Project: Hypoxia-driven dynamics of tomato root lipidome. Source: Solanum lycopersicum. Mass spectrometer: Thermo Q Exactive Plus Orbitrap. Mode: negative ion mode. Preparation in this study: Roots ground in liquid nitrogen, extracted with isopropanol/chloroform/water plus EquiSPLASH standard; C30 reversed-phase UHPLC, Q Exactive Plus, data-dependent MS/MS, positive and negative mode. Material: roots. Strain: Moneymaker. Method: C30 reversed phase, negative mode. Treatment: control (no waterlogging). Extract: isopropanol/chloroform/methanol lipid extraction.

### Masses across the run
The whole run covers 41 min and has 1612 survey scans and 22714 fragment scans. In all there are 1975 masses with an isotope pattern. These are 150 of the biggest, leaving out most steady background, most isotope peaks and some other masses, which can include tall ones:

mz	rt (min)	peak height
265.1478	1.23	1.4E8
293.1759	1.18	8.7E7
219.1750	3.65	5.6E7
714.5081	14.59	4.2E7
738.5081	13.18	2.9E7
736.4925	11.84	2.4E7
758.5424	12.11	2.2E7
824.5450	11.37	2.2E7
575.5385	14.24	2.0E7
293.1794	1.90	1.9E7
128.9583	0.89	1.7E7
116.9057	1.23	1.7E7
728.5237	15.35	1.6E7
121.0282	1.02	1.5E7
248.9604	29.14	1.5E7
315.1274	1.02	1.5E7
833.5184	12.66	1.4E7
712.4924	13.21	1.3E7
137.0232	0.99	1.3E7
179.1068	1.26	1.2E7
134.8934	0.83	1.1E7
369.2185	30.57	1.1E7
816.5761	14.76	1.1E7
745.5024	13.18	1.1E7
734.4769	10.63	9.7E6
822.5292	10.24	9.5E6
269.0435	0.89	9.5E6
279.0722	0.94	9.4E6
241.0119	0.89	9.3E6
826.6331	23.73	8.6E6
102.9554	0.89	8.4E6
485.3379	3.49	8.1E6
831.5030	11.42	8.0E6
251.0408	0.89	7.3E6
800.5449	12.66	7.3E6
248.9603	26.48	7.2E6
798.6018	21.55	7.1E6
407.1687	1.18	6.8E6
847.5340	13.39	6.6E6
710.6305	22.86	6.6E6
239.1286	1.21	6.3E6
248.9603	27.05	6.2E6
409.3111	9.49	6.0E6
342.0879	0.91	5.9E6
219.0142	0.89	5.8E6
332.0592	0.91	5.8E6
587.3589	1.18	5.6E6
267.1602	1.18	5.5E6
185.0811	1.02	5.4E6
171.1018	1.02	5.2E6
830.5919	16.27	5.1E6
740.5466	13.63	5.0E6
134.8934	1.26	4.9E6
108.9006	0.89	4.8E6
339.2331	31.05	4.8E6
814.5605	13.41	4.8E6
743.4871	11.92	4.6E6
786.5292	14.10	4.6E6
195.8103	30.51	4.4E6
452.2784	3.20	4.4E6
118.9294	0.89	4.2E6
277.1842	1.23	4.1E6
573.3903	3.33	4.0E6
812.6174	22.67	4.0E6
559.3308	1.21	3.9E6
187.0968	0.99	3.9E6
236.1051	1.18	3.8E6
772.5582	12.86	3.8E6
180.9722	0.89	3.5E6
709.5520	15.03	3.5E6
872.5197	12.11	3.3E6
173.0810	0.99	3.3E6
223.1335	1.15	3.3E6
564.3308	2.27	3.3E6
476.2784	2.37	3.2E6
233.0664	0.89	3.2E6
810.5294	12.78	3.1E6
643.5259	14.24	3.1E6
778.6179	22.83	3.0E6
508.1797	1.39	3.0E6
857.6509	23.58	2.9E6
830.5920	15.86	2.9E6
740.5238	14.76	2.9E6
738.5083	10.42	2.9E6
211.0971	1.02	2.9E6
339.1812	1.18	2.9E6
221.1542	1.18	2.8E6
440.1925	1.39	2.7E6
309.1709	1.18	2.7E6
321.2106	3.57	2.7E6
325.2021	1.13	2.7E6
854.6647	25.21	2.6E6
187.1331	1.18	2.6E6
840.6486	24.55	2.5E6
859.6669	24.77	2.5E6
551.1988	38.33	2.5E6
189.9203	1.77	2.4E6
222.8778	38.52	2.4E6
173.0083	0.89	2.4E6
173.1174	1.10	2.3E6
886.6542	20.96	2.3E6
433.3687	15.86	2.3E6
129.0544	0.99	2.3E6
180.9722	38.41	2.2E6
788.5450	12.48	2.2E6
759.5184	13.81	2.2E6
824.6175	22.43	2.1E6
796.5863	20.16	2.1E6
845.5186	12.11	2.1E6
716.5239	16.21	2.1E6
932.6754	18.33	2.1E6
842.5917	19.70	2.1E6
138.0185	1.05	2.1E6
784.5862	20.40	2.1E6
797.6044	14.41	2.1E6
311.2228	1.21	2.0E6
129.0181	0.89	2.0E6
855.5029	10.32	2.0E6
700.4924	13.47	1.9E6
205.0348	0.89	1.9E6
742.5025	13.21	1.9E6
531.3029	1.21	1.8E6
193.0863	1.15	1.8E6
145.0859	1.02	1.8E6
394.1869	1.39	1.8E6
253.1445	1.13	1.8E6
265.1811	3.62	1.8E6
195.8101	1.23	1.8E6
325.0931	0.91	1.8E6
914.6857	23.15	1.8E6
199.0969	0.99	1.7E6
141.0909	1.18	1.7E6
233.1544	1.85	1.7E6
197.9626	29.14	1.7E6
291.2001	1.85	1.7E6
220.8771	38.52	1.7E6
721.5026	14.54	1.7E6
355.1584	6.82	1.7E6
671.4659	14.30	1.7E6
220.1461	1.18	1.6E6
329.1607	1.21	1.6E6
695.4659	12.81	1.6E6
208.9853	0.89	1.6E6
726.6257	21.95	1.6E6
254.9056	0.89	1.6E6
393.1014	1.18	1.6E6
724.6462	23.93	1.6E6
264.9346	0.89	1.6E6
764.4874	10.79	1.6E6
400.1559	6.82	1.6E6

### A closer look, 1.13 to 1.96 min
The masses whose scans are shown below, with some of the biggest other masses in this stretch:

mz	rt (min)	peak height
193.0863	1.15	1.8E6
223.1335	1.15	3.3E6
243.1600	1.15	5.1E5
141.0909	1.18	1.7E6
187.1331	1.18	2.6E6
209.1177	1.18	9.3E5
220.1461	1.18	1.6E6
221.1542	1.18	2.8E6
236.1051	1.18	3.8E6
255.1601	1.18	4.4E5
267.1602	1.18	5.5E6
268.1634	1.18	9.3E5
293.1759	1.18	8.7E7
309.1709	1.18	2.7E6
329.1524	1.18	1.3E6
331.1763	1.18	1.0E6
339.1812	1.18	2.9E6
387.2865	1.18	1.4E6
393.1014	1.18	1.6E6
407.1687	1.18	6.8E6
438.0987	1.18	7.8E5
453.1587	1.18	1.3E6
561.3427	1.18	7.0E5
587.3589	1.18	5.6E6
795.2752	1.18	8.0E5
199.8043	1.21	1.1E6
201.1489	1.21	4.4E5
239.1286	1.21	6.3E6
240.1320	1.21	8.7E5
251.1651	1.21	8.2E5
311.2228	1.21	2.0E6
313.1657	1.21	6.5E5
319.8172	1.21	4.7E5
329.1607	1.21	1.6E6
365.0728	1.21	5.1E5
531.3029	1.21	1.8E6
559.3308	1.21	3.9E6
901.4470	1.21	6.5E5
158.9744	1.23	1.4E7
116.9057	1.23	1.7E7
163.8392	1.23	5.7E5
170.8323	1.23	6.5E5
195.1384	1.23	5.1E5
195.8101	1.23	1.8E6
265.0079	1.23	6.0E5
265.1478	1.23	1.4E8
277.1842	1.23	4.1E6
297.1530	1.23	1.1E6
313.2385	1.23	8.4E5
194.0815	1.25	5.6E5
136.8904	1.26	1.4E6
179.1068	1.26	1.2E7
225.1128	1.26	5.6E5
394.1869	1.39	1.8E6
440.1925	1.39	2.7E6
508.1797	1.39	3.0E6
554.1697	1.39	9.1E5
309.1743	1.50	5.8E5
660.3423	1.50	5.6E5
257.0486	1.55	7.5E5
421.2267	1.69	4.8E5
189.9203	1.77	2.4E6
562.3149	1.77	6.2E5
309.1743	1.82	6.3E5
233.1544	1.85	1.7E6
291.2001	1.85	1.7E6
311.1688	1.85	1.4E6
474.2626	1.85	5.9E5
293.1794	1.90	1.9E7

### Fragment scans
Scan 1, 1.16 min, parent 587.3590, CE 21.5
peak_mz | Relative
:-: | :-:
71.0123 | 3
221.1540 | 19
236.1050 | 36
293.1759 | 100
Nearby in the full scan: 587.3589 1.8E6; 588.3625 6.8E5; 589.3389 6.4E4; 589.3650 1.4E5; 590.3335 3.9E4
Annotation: Best ion formula, uncertain: C34H51O8-.
Assigned peaks:
  m/z 221.1540 C14H21O2-
  m/z 236.1050 C13H16O4-•
  m/z 293.1759 C17H25O4-

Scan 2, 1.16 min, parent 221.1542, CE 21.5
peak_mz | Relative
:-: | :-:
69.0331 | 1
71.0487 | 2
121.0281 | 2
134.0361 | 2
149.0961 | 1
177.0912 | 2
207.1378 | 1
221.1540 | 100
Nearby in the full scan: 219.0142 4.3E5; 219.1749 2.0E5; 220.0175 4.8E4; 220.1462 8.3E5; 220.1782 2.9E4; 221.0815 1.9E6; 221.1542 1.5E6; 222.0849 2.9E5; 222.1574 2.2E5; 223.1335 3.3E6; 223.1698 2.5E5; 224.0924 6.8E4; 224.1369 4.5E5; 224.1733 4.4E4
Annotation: Appears at about the same time as scan 1, which has this ion among its fragments, so it may be a piece broken off in the ion source. Without that clue: Best ion formula, uncertain: C14H21O2-. This scan alone may not settle the call. The spectrum may be mixed.

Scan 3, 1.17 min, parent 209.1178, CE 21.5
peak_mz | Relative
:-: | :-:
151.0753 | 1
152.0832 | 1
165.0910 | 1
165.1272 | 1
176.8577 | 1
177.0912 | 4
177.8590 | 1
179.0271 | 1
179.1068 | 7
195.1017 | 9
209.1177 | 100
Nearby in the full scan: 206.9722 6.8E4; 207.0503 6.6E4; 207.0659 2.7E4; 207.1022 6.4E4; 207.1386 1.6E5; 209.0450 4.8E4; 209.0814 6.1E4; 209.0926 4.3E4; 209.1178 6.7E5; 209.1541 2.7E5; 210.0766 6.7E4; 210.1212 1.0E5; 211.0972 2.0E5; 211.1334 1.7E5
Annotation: Best ion formula, uncertain: C12H17O3-. This scan alone may not settle the call.
Assigned peaks:
  m/z 152.0832 C9H12O2-•
  m/z 165.0910 C10H13O2- (loss of C2H4O)
  m/z 177.0912 C11H13O2- (loss of CH4O)
  m/z 179.1068 C11H15O2- (loss of CH2O)
  m/z 195.1017 C11H15O3- (loss of CH2)
  m/z 209.1177 precursor

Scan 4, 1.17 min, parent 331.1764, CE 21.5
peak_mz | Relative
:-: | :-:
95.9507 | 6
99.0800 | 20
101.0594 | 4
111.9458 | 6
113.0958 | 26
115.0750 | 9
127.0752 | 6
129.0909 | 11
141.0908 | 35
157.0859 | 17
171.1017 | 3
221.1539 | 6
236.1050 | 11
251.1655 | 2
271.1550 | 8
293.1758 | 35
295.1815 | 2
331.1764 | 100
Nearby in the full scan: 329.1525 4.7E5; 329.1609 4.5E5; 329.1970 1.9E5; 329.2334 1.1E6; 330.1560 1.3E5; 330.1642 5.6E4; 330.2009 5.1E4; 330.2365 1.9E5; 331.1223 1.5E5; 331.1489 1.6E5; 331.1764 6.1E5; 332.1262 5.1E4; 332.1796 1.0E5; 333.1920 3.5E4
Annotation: Best ion formula, uncertain: C16H27O7-. Another ion of the same compound would help confirm this.

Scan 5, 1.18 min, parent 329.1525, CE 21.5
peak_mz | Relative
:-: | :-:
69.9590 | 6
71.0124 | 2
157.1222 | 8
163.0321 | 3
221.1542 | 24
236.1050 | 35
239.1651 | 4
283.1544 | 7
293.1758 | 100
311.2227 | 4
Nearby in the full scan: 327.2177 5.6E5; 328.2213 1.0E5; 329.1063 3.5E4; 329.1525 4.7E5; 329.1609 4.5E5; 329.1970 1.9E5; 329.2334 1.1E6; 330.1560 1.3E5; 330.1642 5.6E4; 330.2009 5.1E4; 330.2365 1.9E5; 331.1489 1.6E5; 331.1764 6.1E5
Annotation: Ion C17H26ClO4-, likely [M+Cl]- of C17H26O4; structure open. The spectrum may be mixed.
Assigned peaks:
  m/z 221.1542 C14H21O2-
  m/z 239.1651 C14H23O3- (loss of C3H3ClO)
  m/z 293.1758 C17H25O4- (loss of HCl)

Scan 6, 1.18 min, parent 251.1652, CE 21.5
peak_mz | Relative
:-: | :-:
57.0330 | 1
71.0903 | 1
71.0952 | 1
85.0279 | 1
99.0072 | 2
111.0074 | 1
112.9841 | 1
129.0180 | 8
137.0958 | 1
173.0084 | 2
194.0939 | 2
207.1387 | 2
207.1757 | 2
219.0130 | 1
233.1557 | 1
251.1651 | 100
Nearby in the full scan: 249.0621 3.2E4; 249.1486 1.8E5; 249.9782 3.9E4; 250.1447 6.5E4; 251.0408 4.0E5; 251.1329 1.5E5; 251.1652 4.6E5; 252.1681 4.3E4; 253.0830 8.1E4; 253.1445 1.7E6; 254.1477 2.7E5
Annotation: The ion is C15H23O3-. The spectrum may be mixed.

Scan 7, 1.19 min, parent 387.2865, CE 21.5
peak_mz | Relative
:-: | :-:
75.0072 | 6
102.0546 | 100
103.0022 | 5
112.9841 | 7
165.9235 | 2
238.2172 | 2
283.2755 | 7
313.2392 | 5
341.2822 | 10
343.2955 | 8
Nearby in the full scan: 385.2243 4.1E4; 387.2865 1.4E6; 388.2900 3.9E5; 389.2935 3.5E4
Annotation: Best ion formula, uncertain: C20H39N2O5-.

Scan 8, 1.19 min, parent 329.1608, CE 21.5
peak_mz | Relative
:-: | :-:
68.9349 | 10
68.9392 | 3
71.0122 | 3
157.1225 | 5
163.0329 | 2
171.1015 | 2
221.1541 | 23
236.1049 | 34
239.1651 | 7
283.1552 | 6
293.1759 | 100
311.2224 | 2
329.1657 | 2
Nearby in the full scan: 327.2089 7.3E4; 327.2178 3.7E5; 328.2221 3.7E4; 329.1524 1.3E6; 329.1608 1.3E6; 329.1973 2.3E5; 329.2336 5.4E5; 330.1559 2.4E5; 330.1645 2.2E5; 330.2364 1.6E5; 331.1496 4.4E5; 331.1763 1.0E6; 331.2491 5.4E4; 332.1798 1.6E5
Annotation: Best ion formula, uncertain: C16H25O7-. This scan alone may not settle the call. The spectrum may be mixed.

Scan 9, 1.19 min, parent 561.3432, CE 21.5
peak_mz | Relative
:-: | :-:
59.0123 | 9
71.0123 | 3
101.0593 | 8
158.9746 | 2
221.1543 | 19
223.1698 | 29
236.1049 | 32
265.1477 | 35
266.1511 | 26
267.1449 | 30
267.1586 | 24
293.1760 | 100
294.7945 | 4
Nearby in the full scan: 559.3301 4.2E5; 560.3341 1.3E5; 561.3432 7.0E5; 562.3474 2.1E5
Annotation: Best ion formula, uncertain: C32H49O8-.
Assigned peaks:
  m/z 221.1543 C14H21O2-
  m/z 223.1698 C14H23O2-
  m/z 236.1049 C13H16O4-•
  m/z 267.1449 C11H23O7-
  m/z 293.1760 C17H25O4-

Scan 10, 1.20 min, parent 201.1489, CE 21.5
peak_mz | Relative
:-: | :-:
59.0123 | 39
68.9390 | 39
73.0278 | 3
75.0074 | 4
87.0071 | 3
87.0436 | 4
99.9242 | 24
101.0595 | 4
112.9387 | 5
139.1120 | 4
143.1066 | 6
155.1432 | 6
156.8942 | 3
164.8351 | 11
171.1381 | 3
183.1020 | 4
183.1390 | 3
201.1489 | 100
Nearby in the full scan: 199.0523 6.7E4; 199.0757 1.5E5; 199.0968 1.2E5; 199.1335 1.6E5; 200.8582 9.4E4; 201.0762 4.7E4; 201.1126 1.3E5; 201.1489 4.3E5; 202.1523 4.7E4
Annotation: Best ion formula, uncertain: C11H21O3-.

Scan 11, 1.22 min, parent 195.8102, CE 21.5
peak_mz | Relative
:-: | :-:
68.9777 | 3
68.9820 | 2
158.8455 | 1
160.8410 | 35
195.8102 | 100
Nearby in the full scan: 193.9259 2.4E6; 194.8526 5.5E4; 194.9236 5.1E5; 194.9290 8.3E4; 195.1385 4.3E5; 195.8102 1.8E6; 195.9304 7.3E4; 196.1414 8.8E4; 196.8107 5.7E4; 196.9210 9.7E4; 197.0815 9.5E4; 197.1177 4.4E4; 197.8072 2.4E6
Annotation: Likely inorganic or metal-containing ion.

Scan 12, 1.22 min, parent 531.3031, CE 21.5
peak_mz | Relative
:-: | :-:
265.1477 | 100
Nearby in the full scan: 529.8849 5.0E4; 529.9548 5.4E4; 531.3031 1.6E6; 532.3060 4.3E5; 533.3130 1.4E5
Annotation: Best ion formula, uncertain: C24H51O8S2-. Another ion of the same compound would help confirm this.
Assigned peaks:
  m/z 265.1477 C12H25O4S-

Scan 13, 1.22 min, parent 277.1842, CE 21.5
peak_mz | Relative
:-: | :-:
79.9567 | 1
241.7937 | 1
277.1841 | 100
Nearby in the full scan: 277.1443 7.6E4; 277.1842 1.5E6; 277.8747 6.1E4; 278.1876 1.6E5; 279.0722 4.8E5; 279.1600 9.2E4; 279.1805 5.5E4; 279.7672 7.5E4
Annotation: Best ion formula, uncertain: C14H29O3S-. This scan alone may not settle the call.
Possible structures for C14H30O3S [M-H]- (probability):
  tetradecane-1-sulfonic acid, CCCCCCCCCCCCCCS(=O)(=O)O: 0.22
  none of these: 0.78

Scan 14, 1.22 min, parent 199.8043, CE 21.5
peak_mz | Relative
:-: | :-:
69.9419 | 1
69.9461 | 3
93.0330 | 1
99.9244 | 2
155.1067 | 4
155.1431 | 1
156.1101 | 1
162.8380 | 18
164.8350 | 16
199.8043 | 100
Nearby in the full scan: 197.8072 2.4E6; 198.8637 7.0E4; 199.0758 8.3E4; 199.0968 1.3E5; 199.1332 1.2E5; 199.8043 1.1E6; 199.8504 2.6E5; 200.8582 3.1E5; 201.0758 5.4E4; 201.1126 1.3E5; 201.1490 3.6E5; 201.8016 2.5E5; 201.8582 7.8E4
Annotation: Likely inorganic or metal-containing ion. This scan alone may not settle the call.

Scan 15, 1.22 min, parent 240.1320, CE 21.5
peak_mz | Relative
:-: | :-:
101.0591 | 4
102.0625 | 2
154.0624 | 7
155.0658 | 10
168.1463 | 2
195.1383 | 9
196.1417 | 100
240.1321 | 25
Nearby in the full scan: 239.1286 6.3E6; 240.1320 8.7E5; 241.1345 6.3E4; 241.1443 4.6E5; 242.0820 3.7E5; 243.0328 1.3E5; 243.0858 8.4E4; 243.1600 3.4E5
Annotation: Best ion formula, uncertain: C13H19O4-. The selected precursor is its M+1 isotope peak.

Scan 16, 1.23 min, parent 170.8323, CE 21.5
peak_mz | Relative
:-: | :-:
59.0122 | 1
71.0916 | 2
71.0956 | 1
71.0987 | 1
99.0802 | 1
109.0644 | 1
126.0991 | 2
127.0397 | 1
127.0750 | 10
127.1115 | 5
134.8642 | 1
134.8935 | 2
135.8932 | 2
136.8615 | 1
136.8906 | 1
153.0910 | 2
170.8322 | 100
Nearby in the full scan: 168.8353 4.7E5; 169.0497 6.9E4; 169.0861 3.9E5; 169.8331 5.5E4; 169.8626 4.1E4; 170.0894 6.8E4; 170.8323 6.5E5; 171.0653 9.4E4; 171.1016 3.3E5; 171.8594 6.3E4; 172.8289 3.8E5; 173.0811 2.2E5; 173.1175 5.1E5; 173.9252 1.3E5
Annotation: Likely inorganic or metal-containing ion. This scan alone may not settle the call.

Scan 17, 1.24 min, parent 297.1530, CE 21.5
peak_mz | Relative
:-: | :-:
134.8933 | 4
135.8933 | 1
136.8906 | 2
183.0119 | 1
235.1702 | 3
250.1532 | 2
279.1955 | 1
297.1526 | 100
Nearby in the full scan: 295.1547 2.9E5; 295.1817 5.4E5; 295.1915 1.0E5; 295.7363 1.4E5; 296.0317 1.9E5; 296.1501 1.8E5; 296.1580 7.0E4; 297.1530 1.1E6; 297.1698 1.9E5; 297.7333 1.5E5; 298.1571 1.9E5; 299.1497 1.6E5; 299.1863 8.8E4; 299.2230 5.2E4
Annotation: Best ion formula, uncertain: C16H25O3S-.

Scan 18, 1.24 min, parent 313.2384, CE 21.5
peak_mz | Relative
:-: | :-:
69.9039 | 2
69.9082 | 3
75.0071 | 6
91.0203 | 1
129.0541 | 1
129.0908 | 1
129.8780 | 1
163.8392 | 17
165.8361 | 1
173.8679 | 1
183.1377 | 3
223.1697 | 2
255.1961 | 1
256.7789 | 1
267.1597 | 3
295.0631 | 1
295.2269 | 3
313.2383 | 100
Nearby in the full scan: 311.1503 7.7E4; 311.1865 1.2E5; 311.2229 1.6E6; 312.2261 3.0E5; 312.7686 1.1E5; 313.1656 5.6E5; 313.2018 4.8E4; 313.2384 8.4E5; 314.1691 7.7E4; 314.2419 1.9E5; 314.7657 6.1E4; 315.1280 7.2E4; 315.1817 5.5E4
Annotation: Ion C18H33O4-, likely [M-H]- of C18H34O4; structure open.

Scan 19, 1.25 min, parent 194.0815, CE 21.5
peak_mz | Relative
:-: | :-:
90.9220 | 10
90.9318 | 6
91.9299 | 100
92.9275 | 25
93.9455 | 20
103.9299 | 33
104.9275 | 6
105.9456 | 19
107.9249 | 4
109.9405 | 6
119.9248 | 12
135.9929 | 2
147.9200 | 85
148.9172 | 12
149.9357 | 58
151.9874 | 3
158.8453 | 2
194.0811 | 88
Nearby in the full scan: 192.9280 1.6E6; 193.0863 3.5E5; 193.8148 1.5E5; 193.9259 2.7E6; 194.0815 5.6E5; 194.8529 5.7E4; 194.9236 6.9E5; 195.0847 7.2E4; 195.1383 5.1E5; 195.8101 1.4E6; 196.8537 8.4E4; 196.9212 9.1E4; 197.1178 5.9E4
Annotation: Likely inorganic or metal-containing ion. The spectrum may be mixed.

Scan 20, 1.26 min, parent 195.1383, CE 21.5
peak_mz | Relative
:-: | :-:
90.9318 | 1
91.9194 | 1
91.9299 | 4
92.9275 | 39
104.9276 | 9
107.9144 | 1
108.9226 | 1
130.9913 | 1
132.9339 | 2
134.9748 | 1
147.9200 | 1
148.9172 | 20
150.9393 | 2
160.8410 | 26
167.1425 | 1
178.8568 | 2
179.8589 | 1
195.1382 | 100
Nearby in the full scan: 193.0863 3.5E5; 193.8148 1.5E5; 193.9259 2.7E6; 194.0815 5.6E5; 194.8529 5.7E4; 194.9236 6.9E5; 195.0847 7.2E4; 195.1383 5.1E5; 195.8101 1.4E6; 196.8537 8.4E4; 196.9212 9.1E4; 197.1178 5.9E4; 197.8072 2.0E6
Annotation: Likely inorganic or metal-containing ion. The spectrum may be mixed.

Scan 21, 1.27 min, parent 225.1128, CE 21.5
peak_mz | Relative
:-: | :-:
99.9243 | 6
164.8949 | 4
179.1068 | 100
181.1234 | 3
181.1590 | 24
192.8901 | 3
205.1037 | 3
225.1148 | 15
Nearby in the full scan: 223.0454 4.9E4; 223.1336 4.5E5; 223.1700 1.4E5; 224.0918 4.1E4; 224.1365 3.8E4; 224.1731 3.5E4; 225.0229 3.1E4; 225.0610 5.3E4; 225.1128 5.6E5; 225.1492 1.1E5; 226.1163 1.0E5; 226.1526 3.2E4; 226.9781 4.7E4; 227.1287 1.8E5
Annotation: Best ion formula, uncertain: C12H17O4-. This scan alone may not settle the call.
Assigned peaks:
  m/z 179.1068 C11H15O2- (loss of CH2O2)
  m/z 225.1148 precursor

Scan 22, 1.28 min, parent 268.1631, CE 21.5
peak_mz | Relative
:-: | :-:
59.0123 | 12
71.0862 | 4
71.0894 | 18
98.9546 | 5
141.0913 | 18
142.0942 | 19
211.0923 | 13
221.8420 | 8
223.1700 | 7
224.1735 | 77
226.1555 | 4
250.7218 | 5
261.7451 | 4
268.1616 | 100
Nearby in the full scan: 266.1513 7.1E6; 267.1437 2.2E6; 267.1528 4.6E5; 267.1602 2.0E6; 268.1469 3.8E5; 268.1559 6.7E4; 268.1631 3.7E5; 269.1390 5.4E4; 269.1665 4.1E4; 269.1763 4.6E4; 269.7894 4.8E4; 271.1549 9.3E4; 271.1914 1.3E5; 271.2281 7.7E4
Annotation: Best ion formula, uncertain: C15H23O4-. The selected precursor is its M+1 isotope peak. The spectrum may be mixed.

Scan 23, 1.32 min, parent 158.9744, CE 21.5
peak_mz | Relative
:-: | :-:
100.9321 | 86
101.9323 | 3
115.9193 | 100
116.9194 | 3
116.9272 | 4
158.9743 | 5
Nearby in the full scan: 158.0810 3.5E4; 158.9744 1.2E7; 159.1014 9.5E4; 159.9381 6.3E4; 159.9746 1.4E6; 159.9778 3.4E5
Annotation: Likely inorganic or metal-containing ion.

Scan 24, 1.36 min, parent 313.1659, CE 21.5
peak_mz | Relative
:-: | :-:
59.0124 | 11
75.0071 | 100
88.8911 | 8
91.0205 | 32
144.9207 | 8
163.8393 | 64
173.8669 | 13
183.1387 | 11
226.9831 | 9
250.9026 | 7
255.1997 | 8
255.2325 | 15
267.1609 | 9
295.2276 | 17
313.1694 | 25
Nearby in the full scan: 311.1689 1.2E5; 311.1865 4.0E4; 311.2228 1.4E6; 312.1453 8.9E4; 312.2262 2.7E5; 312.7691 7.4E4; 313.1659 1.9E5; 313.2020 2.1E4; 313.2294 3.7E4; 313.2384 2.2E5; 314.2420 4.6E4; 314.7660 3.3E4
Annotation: Best ion formula, uncertain: C16H25O6-. The spectrum may be mixed.

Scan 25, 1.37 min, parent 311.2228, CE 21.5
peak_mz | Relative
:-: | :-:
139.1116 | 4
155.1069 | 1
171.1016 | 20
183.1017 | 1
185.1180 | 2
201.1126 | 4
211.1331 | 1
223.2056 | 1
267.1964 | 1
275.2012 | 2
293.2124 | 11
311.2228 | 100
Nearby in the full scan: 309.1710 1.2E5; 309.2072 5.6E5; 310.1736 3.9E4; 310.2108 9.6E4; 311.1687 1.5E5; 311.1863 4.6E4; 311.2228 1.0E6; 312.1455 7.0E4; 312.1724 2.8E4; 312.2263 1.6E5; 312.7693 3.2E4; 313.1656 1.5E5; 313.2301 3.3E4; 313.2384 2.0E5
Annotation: Ion C18H31O4-, likely [M-H]- of C18H32O4; structure open.
Possible structures for C18H32O4 [M-H]- (probability):
  CCCCCC1OC1CC1OC1CCCCCCCC(=O)O: 0.18
  none of these: 0.82
Assigned peaks:
  m/z 171.1016 C9H15O3-
  m/z 185.1180 C10H17O3-
  m/z 201.1126 C10H17O4-
  m/z 267.1964 C16H27O3- (loss of C2H4O)
  m/z 275.2012 C18H27O2- (loss of 2 H2O)
  m/z 293.2124 C18H29O3- (loss of H2O)
  m/z 311.2228 precursor

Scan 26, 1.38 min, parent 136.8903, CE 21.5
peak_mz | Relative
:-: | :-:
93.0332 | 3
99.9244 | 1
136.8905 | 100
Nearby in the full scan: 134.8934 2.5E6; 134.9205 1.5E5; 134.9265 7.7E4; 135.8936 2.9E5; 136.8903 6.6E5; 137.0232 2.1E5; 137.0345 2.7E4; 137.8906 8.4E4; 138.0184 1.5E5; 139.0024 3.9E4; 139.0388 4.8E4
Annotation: Likely inorganic or metal-containing ion. This scan alone may not settle the call.

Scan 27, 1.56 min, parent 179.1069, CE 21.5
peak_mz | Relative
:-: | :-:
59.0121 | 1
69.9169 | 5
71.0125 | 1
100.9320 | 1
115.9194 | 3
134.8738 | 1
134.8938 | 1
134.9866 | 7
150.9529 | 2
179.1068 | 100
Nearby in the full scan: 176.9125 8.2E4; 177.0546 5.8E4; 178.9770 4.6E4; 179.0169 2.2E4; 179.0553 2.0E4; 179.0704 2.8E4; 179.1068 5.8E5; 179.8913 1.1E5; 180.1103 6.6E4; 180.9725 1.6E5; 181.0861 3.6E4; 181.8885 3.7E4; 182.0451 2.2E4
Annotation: Likely inorganic or metal-containing ion.

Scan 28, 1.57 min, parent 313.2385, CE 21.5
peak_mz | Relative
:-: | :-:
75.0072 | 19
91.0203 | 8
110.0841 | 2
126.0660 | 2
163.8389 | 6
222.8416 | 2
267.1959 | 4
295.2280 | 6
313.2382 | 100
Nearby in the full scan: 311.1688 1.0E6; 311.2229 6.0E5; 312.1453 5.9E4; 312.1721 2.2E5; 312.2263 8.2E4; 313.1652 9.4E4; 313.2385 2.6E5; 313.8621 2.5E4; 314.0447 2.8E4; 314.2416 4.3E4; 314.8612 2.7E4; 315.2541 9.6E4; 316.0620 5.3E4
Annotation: Best ion formula, uncertain: C18H33O4-.

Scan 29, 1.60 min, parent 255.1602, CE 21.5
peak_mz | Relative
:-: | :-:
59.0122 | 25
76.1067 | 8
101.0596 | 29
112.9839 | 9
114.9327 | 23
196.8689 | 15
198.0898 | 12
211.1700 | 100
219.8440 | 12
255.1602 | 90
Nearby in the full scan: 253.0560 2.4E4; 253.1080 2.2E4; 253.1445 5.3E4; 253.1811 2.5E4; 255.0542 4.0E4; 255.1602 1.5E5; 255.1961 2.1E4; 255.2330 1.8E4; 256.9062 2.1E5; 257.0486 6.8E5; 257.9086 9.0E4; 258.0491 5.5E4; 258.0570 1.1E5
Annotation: Ion C14H23O4-, likely [M-H]- of C14H24O4; structure open.
Assigned peaks:
  m/z 198.0898 C10H14O4-•
  m/z 211.1700 C13H23O2- (loss of CO2)
  m/z 255.1602 precursor

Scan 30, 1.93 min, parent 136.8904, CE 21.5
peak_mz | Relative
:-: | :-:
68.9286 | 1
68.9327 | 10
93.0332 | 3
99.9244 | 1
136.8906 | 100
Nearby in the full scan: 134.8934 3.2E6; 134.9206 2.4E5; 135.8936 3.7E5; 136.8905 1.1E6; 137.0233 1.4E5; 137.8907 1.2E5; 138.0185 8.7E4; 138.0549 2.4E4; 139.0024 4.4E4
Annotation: Likely inorganic or metal-containing ion.

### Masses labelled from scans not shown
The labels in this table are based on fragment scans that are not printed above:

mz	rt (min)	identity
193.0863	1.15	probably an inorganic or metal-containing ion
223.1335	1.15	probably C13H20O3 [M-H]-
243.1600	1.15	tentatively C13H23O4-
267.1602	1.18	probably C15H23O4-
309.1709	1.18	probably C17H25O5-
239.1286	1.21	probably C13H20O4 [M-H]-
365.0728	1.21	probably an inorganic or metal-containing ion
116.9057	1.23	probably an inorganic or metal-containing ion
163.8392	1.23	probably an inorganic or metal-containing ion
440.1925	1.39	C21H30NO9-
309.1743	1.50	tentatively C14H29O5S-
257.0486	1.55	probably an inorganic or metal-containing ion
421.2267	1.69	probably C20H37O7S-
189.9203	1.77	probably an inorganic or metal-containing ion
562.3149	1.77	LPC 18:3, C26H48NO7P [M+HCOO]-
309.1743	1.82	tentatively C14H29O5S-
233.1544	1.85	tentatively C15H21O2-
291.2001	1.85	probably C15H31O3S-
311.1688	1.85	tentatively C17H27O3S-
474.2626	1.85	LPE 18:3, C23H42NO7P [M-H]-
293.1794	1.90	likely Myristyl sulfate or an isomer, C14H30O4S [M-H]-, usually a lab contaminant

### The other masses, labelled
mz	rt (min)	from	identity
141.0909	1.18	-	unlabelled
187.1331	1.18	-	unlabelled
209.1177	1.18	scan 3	tentatively C12H17O3-
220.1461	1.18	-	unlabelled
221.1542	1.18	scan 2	tentatively C14H21O2- (the spectrum may be mixed)
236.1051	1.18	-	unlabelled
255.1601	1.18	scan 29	probably C14H24O4 [M-H]-
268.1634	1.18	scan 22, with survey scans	probably an isotope peak of 267.1602
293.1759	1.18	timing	probably [M-H]- of the molecule that gives 329.1524 (C17H26O4)
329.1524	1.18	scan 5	probably C17H26O4 [M+Cl]- (the spectrum may be mixed)
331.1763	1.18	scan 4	tentatively C16H27O7-
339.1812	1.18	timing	probably [M+HCOO]- of the molecule that gives 329.1524 (C17H26O4)
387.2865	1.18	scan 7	tentatively C20H39N2O5-
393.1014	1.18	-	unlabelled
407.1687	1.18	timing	probably [M+CF3COO]- of the molecule that gives 329.1524 (C17H26O4)
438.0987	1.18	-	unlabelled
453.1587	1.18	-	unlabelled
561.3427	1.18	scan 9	tentatively C32H49O8-
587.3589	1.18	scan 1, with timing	probably [2M-H]- of the molecule that gives 329.1524 (C17H26O4)
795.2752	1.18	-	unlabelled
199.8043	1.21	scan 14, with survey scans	probably an isotope peak of 197.8072
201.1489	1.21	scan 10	tentatively C11H21O3-
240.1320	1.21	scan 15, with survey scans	probably an isotope peak of 239.1286
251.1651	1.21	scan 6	probably C15H23O3- (the spectrum may be mixed)
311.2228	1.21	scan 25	probably C18H32O4 [M-H]-
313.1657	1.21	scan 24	tentatively C16H25O6- (the spectrum may be mixed)
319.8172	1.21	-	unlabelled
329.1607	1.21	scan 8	tentatively C16H25O7- (the spectrum may be mixed)
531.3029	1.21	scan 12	tentatively C24H51O8S2-
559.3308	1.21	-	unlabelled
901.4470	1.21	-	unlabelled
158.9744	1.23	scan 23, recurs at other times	probably an inorganic or metal-containing ion (perhaps background, or a peak's tail)
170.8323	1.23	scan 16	probably an inorganic or metal-containing ion
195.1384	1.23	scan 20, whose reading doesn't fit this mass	unlabelled
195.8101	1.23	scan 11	probably an inorganic or metal-containing ion
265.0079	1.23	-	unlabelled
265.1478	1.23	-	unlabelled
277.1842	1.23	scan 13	tentatively C14H29O3S-
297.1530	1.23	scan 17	tentatively C16H25O3S-
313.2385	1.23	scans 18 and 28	probably C18H34O4 [M-H]-
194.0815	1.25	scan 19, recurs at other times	probably an inorganic or metal-containing ion (perhaps background, or a peak's tail)
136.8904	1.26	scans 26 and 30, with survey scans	probably an isotope peak of 134.8934
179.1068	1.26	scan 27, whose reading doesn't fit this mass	unlabelled
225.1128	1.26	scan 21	tentatively C12H17O4-
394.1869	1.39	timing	probably [M-H]- of the molecule that gives 440.1925 (C20H29NO7)
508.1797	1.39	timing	probably [M+HCOO+HCOONa]- of the molecule that gives 440.1925 (C20H29NO7)
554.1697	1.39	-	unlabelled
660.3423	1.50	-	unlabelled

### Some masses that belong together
- At 1.18 min, 5 masses probably come from one molecule, C17H26O4: 329.1524 [M+Cl]-, 293.1759 [M-H]-, 339.1812 [M+HCOO]-, 407.1687 [M+CF3COO]- and 587.3589 [2M-H]-.
- At 1.39 min, 3 masses probably come from one molecule, C20H29NO7: 440.1925 [M+HCOO]-, 394.1869 [M-H]- and 508.1797 [M+HCOO+HCOONa]-.